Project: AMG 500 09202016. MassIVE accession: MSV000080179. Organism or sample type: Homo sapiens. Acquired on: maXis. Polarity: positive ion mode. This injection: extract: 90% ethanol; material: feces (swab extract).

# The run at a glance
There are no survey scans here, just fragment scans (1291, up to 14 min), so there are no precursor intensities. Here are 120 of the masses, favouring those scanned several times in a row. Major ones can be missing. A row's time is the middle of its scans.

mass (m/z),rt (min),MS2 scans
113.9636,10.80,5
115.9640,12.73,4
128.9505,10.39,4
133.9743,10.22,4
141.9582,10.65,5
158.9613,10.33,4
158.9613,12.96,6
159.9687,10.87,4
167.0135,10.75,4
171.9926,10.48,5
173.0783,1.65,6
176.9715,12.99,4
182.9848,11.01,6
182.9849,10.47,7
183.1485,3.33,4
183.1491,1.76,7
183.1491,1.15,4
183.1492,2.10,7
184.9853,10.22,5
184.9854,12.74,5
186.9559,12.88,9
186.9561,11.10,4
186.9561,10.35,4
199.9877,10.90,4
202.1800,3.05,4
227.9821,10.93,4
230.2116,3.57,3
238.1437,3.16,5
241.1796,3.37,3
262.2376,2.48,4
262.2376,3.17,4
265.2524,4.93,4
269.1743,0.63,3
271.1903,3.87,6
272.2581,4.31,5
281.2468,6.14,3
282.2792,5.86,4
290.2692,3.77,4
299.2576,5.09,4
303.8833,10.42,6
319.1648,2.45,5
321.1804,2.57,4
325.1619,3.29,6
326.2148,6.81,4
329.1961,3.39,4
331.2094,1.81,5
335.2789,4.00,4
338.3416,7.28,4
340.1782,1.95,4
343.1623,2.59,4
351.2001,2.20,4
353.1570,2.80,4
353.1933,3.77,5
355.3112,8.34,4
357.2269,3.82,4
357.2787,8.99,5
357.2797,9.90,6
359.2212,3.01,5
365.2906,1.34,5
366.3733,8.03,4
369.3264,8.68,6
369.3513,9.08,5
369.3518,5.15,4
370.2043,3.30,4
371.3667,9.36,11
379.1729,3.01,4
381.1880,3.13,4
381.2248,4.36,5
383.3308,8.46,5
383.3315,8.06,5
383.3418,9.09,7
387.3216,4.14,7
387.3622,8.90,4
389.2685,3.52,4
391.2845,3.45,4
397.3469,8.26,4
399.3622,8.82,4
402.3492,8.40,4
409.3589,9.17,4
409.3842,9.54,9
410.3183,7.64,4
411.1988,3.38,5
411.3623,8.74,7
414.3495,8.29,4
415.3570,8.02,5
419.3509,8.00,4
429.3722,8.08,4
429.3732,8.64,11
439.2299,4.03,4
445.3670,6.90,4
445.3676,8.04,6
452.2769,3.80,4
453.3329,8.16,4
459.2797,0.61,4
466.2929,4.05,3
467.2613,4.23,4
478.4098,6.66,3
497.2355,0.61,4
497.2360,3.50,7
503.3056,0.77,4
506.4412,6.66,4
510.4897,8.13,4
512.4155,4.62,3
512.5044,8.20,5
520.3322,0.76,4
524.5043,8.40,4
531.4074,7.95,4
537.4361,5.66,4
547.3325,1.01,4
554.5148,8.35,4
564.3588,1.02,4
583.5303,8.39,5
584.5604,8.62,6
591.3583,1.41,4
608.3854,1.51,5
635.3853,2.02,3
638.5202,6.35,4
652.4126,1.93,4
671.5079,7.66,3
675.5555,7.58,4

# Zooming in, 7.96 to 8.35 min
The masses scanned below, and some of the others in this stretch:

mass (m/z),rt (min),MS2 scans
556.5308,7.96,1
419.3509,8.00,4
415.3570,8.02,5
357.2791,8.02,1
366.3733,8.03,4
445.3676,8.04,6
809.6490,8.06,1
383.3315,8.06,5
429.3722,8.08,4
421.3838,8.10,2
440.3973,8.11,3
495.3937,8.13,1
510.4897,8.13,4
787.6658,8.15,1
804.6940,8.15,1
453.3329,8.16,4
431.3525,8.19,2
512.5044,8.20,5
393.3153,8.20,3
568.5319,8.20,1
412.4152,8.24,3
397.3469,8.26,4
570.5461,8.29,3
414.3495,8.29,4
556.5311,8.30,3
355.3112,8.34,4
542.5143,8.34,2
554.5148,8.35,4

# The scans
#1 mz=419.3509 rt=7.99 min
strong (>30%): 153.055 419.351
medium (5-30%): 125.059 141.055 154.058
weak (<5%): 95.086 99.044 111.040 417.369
Tentative composition C27H47O3+. A better scan would help confirm this.

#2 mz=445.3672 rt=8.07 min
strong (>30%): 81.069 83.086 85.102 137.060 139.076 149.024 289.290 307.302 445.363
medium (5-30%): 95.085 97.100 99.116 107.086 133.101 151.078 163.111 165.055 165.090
Small ions: 139.076 C8H11O2+, 133.101 C10H13+, 107.086 C8H11+, 83.086 C6H11+, 81.069 C6H9+.

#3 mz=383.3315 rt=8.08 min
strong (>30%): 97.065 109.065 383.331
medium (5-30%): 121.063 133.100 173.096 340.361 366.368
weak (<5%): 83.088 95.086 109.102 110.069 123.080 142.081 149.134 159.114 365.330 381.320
Tentative composition C27H43O+. Class: Steroids and steroid derivatives. A better scan would help confirm this.
Structure candidates for C27H42O [M+H]+, most likely first:
- 0.06 CC(=CCCC(C)C)C1CCC2C3CCC4=CC(=O)CCC4(C)C3CCC12C
- 0.04 CCCCC=CC(C)C1CCC2C3CCC4=CC(=O)CCC4(C)C3CCC12C
- 0.03 CCC(C)C=CC(C)C1CCC2C3CCC4=CC(=O)CCC4(C)C3CCC12C
- 0.03 C=C(C)CCCC(C)C1CCC2C3CCC4=CC(=O)CCC4(C)C3CCC12C
- 0.84 other

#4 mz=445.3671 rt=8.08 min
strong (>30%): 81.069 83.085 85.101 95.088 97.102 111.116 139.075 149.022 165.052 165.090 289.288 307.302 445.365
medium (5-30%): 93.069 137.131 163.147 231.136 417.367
Small ions: 111.116 C8H15+, 85.101 C6H13+, 83.085 C6H11+, 81.069 C6H9+.

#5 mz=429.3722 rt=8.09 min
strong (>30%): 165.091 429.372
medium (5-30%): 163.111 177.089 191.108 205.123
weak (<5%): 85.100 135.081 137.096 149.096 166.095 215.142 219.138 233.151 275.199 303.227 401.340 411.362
C29H49O2+; most likely C29H48O2 as [M+H]+. No structure assigned. Class: Prenol lipids.

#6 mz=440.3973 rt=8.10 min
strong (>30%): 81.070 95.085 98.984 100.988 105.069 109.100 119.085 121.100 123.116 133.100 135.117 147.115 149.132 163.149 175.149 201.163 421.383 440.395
Small ions: 149.132 C11H17+, 135.117 C10H15+, 123.116 C9H15+, 95.085 C7H11+, 81.070 C6H9+.

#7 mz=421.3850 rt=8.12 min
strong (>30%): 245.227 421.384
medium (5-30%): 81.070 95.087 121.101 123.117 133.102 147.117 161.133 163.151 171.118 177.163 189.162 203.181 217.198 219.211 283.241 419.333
Tentative composition C31H49+. A better scan would help confirm this.

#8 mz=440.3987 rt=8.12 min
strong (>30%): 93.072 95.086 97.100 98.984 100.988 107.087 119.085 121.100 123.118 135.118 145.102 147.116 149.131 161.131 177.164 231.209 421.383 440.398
Small ions: 147.116 C11H15+, 145.102 C11H13+, 95.086 C7H11+.

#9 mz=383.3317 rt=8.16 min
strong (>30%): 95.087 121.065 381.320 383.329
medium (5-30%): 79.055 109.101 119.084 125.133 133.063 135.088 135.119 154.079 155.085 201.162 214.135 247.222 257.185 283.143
Small ions: 125.133 C9H17+, 121.065 C8H9O+, 109.101 C8H13+.

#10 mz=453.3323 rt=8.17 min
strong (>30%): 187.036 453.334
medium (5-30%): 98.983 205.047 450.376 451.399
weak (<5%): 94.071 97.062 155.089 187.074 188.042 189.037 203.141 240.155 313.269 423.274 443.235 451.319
Tentative composition C28H46NaO3+. Another ion of the same compound would help confirm this.

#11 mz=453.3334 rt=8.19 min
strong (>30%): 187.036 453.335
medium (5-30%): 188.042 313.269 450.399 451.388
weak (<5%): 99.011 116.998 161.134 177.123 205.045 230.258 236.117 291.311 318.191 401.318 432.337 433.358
Tentative composition C30H45O3+. A better scan would help confirm this.

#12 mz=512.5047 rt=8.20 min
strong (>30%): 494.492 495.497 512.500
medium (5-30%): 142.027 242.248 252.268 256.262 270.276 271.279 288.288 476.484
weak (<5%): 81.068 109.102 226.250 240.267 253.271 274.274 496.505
C32H66NO3+; most likely C32H65NO3 as [M+H]+. No structure assigned. A better scan would help confirm this.

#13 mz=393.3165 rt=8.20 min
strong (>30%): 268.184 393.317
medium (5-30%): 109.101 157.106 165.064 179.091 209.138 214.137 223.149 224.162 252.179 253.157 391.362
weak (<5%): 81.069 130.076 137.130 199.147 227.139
Tentative composition C28H41O+. A better scan would help confirm this.

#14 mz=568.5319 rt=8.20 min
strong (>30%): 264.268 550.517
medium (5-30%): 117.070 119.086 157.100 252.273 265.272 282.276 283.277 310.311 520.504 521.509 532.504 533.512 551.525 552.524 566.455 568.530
C35H70NO4+; most likely C35H69NO4 as [M+H]+. No structure assigned.

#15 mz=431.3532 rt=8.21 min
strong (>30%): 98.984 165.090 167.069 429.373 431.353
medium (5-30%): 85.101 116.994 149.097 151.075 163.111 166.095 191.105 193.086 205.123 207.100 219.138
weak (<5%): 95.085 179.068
Tentative composition C28H47O3+. A better scan would help confirm this.

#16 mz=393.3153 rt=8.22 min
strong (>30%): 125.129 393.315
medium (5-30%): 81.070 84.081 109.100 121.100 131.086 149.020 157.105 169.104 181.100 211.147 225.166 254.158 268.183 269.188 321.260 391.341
Small ions: 131.086 C10H11+, 84.081 C5H10N+, 81.070 C6H9+.

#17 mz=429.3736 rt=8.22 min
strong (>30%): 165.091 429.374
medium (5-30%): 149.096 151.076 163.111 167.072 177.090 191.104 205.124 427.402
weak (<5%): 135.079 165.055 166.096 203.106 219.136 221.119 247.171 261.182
Ion formula C29H49O2+; adduct and structure open. A better scan would help confirm this.

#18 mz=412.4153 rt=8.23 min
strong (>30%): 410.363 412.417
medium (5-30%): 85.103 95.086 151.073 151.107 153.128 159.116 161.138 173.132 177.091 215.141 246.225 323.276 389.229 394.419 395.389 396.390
Precursor loses NH3 to 395.389. Ion formula C26H54NO2+; adduct and structure open. A better scan would help confirm this.

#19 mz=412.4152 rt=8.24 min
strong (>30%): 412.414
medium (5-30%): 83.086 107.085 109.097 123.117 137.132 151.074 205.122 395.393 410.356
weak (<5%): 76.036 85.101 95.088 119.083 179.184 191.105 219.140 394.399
Ion formula C26H54NO2+; adduct and structure open. A better scan would help confirm this.

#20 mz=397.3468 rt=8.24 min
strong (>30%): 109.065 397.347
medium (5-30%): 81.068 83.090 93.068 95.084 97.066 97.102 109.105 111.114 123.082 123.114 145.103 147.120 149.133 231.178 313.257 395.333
Tentative composition C28H45O+.

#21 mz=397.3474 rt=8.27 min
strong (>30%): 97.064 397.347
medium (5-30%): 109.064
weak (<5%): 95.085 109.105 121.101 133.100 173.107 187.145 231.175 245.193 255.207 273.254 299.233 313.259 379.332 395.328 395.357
Tentative composition C28H45O+.
Structure candidates for C28H44O [M+H]+, most likely first:
- 0.15 C=CC(C)CCCC(C)C1CCC2C3CCC4=CC(=O)CCC4(C)C3CCC12C
- 0.12 C=C(C)C(C)CCC(C)C1CCC2C3CCC4=CC(=O)CCC4(C)C3CCC12C
- 0.08 CC(C)=C(C)CCC(C)C1CCC2C3CCC4=CC(=O)CCC4(C)C3CCC12C
- 0.05 CC(C)C(C)C=CC(C)C1CCC2C3CCC4=CC(=O)CCC4(C)C3CCC12C
- 0.04 Ergosta-4,24(28)-dien-3-one, C=C(CCC(C)C1CCC2C3CCC4=CC(=O)CCC4(C)C3CCC12C)C(C)C
- 0.56 other

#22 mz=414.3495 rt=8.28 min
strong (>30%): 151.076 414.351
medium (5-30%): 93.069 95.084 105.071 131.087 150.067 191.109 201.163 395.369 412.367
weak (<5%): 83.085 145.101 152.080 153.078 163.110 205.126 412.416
Small ions: 151.076 C9H11O2+, 83.085 C6H11+. Candidate ion formulas, none certain: C24H49NO2P+, score 0.12.

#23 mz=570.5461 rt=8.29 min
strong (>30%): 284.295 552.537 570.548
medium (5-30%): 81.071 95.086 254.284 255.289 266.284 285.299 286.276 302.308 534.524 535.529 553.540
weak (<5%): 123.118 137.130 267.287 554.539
Precursor loses H2O to 552.537, 2 H2O to 534.524. Tentatively the lipid Cer 35:0;O3 (C35H71NO4, [M+H]+).

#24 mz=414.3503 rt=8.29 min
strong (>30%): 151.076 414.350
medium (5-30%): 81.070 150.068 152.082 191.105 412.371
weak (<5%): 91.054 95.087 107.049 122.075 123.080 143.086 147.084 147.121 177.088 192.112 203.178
Small ions: 107.049 C7H7O+, 81.070 C6H9+.

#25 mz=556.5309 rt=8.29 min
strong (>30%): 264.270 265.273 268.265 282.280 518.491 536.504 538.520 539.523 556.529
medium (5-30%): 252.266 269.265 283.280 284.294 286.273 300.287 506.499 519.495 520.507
Precursor loses H2O to 538.520. Tentatively the lipid Cer 34:0;O3 (C34H69NO4, [M+H]+).

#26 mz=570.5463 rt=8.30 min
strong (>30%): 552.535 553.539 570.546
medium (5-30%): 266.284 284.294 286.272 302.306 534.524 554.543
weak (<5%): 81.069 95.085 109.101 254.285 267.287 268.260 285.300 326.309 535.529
Precursor loses H2O to 552.535, 2 H2O to 534.524. Tentatively the lipid Cer 35:0;O3 (C35H71NO4, [M+H]+).

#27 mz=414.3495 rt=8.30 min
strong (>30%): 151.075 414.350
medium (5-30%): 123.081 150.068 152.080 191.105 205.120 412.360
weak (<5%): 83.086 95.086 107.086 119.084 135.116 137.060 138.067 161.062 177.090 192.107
Small ions: 123.081 C8H11O+. Candidate ion formulas, none certain: C24H49NO2P+, score 0.11.

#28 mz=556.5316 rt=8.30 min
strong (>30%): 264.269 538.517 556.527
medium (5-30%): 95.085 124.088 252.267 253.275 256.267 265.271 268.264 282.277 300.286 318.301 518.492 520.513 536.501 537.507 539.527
Tentatively the lipid Cer 34:0;O3 (C34H69NO4, [M+H]+).

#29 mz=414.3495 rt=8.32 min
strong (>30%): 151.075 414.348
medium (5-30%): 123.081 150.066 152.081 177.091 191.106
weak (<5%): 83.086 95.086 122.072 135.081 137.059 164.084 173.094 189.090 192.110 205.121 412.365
Small ions: 123.081 C8H11O+. Candidate ion formulas, none certain: C24H49NO2P+, score 0.16.

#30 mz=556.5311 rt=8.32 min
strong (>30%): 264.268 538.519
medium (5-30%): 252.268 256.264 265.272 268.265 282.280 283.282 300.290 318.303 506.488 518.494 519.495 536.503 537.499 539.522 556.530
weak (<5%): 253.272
Precursor loses H2O to 538.519. Tentatively the lipid Cer 34:0;O3 (C34H69NO4, [M+H]+).

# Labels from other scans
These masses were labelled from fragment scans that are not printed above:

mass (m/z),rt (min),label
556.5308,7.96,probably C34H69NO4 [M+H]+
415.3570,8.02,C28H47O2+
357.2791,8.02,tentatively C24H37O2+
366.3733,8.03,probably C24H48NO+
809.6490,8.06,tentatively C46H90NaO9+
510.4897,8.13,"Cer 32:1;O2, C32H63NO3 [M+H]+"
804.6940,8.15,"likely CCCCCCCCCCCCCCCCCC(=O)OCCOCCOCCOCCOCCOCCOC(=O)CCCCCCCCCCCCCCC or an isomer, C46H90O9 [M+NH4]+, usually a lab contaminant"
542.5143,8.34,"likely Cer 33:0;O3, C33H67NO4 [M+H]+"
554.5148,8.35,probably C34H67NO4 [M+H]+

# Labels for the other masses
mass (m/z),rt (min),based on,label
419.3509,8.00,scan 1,tentatively C27H47O3+
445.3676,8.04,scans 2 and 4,unknown
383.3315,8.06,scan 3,tentatively C27H43O+
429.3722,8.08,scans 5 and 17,probably C29H48O2 [M+H]+
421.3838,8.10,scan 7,tentatively C31H49+
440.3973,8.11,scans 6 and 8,unknown
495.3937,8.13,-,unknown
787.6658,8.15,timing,"probably [M+H]+ of the molecule that gives 804.6940 (C46H90O9), usually a lab contaminant"
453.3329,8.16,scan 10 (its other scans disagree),tentatively C28H46NaO3+
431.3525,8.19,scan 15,tentatively C28H47O3+
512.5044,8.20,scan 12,probably C32H65NO3 [M+H]+
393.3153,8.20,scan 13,tentatively C28H41O+
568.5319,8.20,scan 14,probably C35H69NO4 [M+H]+
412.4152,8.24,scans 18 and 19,probably C26H54NO2+
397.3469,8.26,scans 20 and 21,tentatively C28H45O+
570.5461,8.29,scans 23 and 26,"tentatively Cer 35:0;O3, C35H71NO4 [M+H]+"
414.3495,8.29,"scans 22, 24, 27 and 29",unknown
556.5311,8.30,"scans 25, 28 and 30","tentatively Cer 34:0;O3, C34H69NO4 [M+H]+"
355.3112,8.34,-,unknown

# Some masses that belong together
- At 8.15 min, 2 masses probably come from one molecule, likely CCCCCCCCCCCCCCCCCC(=O)OCCOCCOCCOCCOCCOCCOC(=O)CCCCCCCCCCCCCCC or an isomer (C46H90O9), usually a lab contaminant: 804.6940 [M+NH4]+ and 787.6658 [M+H]+.